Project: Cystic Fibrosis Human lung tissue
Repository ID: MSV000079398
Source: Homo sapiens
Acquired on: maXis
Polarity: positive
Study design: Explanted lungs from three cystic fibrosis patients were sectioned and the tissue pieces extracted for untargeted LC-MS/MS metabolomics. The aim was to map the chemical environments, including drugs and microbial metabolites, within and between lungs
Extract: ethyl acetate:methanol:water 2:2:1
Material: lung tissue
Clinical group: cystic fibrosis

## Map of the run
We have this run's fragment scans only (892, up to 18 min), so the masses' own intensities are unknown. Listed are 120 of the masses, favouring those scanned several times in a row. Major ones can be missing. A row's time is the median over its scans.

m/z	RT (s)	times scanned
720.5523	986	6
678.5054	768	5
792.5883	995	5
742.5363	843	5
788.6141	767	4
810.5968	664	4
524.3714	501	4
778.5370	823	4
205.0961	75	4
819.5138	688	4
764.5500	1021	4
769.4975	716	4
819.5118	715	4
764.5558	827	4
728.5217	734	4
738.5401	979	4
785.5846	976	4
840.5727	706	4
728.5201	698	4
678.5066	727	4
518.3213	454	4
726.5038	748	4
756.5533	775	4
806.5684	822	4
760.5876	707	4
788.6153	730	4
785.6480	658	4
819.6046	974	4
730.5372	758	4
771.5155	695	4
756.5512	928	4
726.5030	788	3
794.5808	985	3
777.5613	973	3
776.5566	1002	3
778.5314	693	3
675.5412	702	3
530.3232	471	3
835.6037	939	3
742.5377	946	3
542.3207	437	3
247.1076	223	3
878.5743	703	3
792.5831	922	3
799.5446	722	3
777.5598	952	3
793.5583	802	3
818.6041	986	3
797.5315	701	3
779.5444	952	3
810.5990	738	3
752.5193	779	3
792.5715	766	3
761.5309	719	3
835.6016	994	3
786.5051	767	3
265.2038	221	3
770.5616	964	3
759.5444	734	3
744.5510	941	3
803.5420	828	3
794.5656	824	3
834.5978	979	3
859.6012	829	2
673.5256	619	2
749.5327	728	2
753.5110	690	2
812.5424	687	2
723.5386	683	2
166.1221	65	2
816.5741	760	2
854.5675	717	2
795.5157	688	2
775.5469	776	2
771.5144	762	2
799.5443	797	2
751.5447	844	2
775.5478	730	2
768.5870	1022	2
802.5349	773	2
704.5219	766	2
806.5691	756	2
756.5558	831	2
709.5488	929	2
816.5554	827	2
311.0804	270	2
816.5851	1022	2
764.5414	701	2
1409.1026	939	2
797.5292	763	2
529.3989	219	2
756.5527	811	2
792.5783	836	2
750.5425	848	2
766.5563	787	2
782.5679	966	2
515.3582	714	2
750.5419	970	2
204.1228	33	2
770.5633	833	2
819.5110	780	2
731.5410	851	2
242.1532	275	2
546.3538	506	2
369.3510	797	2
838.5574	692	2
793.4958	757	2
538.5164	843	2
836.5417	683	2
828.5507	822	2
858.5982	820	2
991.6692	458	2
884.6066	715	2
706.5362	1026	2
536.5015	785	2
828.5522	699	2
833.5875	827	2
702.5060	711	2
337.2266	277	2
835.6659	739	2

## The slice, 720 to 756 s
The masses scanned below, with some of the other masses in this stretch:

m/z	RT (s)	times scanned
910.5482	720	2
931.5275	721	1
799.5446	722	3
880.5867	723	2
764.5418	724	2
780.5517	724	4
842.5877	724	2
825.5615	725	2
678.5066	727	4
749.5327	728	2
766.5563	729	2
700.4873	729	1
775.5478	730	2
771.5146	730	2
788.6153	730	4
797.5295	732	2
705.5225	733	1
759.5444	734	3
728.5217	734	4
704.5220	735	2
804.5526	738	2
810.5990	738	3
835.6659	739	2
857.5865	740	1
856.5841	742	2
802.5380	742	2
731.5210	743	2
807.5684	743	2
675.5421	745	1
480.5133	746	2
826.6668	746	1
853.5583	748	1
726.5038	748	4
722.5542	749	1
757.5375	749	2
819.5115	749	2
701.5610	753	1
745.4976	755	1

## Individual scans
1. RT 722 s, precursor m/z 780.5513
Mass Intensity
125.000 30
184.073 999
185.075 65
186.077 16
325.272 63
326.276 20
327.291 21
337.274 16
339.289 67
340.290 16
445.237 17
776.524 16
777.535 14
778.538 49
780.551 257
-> Peaks explained: 339.289 C21H39O3+, 325.272 C20H37O3+. Fragments are those of a phosphatidylcholine. Mass fits PC 36:5, C44H78NO8P, as [M+H]+.

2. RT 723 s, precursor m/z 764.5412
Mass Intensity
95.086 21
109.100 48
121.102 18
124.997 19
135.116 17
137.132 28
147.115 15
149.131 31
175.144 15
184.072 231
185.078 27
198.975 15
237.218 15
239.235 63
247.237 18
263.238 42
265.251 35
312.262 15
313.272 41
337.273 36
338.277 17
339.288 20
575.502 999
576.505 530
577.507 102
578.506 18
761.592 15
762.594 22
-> Peaks explained: 575.502 C37H67O4+, 239.235 C16H31O+, 109.100 C8H13+. PG 34:2, C40H75O10P, [M+NH4]+; phosphatidylglycerol (or its isomer BMP) by its class-specific fragments.

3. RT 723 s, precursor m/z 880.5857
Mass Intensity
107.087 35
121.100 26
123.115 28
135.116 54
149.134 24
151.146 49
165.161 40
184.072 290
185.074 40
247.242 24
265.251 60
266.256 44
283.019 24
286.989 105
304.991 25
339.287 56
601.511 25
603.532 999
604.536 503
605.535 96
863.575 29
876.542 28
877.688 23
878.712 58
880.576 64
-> [M+NH4]+ of PI 36:2, C45H83O13P (rule-based lipid annotation). Only the total of carbons and double bonds is known.

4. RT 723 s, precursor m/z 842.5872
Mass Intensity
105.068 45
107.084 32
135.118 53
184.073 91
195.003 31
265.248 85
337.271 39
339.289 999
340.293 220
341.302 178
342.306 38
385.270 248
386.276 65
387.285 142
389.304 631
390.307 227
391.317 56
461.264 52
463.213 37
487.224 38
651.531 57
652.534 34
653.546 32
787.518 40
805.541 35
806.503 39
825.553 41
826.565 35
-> Fragment formulas: 389.304 C25H41O3+, 385.270 C18H42O6P+, 339.289 C21H39O3+, 135.118 C10H15+. Best ion formula, uncertain: C46H85NO10P+.

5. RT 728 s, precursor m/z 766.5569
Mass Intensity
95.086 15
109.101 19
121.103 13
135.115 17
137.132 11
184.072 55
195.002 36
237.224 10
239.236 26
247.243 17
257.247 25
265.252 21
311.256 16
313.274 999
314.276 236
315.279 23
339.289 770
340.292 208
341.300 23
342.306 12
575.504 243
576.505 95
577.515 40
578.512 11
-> Ion C40H81NO10P+, likely [M+NH4]+ of C40H77O10P; structure open. Likely class: Glycerophospholipids.

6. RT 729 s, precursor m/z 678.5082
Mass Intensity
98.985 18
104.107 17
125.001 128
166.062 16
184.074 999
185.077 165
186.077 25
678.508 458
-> Level 3: PC 28:0 | C36H72NO8P | [M+H]+.

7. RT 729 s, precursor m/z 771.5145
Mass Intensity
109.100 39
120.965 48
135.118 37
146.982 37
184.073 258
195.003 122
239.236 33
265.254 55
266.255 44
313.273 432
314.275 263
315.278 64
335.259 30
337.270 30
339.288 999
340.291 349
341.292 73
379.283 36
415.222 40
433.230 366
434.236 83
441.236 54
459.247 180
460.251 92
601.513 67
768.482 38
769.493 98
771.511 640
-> Appears at about the same time as scan 5, and together they fit one molecule, C40H77O10P, as [M+NH4]+ there and [M+Na]+ here. From this scan alone: Best ion formula, uncertain: C42H76O10P+.

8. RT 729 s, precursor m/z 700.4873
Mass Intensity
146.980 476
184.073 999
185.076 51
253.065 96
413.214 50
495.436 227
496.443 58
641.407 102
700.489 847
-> Appears at about the same time as scan 6, and the two masses fit one molecule, C36H72NO8P, as [M+H]+ there and [M+Na]+ here. Without that clue: Ion C38H71NO8P+, likely [M+H]+ of C38H70NO8P; structure open. This scan alone may not settle the call.

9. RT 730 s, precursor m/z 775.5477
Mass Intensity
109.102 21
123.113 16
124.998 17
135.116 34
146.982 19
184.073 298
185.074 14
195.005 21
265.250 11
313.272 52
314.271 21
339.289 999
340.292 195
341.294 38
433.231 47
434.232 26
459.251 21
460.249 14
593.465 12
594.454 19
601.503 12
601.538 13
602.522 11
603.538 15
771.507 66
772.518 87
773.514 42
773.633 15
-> Best ion formula, uncertain: C42H80O10P+. This ion alone may not settle the call.

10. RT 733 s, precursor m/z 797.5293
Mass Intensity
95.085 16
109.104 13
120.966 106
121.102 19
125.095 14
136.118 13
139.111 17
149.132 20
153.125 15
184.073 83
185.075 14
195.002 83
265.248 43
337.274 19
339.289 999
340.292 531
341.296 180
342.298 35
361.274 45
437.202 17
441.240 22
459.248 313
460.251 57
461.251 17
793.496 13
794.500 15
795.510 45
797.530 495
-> Fragment formulas: 361.274 C23H37O3+, 265.248 C16H34NaO+, 195.002 C3H9NaO6P+. Best ion formula, uncertain: C42H79NaO10P+.

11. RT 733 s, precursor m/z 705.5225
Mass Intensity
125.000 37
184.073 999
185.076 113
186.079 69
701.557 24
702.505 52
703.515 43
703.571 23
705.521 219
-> A weak lead: PC 30:1, C38H74NO8P, [M+H]+. What was isolated is the M+1 isotope of that ion.

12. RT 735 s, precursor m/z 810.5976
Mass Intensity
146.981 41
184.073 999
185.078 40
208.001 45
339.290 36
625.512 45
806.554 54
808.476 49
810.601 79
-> Fragment formulas: 625.512 C34H74O7P+, 208.001 C5H7NO6P+. Ion C46H85NO8P+, likely [M+H]+ of C46H84NO8P; structure open. Likely class: Glycerophospholipids.

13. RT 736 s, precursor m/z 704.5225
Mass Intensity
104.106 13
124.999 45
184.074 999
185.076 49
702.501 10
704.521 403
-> [M+H]+ of PC 30:1, C38H74NO8P (rule-based lipid annotation).

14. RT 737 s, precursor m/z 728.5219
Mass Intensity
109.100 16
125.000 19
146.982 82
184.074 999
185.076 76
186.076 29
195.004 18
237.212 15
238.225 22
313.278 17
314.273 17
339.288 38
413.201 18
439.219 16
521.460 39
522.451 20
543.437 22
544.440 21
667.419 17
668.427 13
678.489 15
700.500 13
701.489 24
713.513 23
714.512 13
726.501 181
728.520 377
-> Ion C40H75NO8P+, likely [M+H]+ of C40H74NO8P; structure open. Likely class: Glycerophospholipids.

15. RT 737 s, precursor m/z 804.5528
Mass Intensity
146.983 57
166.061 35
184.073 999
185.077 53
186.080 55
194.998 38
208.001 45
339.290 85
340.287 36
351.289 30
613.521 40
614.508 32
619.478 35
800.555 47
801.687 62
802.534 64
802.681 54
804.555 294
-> Assigned product ions: 339.290 C21H39O3+, 208.001 C5H7NO6P+. [M+H]+ of PC 38:7, C46H78NO8P.

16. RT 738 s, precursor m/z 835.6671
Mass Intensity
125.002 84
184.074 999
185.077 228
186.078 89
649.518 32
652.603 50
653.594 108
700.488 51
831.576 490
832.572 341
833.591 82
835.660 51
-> Ion C49H92N2O6P+, likely [M+H]+ of C49H91N2O6P; structure open.

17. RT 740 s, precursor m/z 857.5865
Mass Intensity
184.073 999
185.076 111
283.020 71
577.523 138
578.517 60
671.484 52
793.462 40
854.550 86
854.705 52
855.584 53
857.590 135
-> [M+H]+ of PC 42:9, C50H82NO8P. What was isolated is the M+1 isotope of that ion.

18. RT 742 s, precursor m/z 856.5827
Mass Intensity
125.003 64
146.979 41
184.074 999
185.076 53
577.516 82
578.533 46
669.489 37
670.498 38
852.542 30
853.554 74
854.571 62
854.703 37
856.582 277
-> Assigned product ions: 578.533 C40H68NO+, 577.516 C37H69O4+. Ion C50H83NO8P+, likely [M+H]+ of C50H82NO8P; structure open. Likely class: Glycerophospholipids.

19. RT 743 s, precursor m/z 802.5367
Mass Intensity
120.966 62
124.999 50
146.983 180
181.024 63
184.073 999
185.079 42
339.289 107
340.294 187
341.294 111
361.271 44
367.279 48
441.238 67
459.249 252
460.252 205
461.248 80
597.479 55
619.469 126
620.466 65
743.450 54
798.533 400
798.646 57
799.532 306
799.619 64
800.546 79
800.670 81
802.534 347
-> Assigned product ions: 461.248 C26H38O5P+, 459.249 C23H40O7P+, 441.238 C23H38O6P+, 361.271 C23H37O3+, 339.289 C21H39O3+. Ion C46H77NO8P+, likely [M+H]+ of C46H76NO8P; structure open. Likely class: Glycerophospholipids.

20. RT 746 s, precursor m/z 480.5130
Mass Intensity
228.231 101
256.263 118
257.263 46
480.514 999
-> Fragments: 256.263 C16H34NO+, 228.231 C14H30NO+. Ion formula C32H66NO+; adduct and structure open.

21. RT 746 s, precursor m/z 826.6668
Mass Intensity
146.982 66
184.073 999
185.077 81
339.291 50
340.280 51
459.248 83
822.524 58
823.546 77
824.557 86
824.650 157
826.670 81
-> Assigned ions: 459.248 C23H40O7P+, 339.291 C21H39O3+. Ion C48H93NO7P+, likely [M+H]+ of C48H92NO7P; structure open. Likely class: Glycerophospholipids.

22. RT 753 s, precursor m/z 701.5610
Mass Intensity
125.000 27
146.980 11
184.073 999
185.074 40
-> Ion C39H78N2O6P+, likely [M+H]+ of C39H77N2O6P; structure open. Likely class: Sphingolipids.

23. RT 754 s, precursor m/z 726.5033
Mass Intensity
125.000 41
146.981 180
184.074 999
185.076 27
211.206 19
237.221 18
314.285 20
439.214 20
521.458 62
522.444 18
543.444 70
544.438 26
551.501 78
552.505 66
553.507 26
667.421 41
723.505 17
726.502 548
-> Fragment formulas: 551.501 C35H67O4+, 521.458 C33H61O4+. Likely the lipid PC 32:4 (C40H72NO8P, [M+H]+).

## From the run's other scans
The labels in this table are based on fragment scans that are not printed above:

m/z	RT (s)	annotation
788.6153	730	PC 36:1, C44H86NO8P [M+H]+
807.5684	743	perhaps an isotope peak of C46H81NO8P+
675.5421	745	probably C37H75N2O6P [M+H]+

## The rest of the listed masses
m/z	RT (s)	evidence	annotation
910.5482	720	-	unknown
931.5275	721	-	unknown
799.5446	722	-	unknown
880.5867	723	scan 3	PI 36:2, C45H83O13P [M+NH4]+
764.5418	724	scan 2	PG 34:2 or its isomer BMP, C40H75O10P [M+NH4]+
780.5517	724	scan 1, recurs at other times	PC 36:5, C44H78NO8P [M+H]+ (perhaps background, or a peak's tail)
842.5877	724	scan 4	tentatively C46H85NO10P+
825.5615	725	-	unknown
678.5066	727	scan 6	PC 28:0, C36H72NO8P [M+H]+
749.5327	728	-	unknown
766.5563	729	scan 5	probably C40H77O10P [M+NH4]+
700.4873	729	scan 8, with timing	probably C38H70NO8P [M+H]+, though it may just be [M+Na]+ of the molecule that gives 678.5066 (PC 28:0)
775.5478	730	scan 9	tentatively C42H80O10P+
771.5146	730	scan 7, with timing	tentatively C42H76O10P+, though it may just be [M+Na]+ of the molecule that gives 766.5563 (C40H77O10P)
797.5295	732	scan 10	tentatively C42H79NaO10P+
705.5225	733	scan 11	perhaps an isotope peak of C38H75NO8P+
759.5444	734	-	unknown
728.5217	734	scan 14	probably C40H74NO8P [M+H]+
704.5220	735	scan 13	PC 30:1, C38H74NO8P [M+H]+
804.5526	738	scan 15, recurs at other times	PC 38:7, C46H78NO8P [M+H]+ (perhaps background, or a peak's tail)
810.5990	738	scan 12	probably C46H84NO8P [M+H]+
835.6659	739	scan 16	probably C49H91N2O6P [M+H]+
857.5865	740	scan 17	perhaps an isotope peak of C50H83NO8P+
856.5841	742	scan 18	probably C50H82NO8P [M+H]+
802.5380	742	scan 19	probably C46H76NO8P [M+H]+
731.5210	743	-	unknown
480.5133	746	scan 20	C32H66NO+
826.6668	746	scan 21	probably C48H92NO7P [M+H]+
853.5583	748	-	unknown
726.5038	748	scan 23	likely PC 32:4, C40H72NO8P [M+H]+
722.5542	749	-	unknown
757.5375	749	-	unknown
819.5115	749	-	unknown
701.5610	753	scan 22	probably C39H77N2O6P [M+H]+
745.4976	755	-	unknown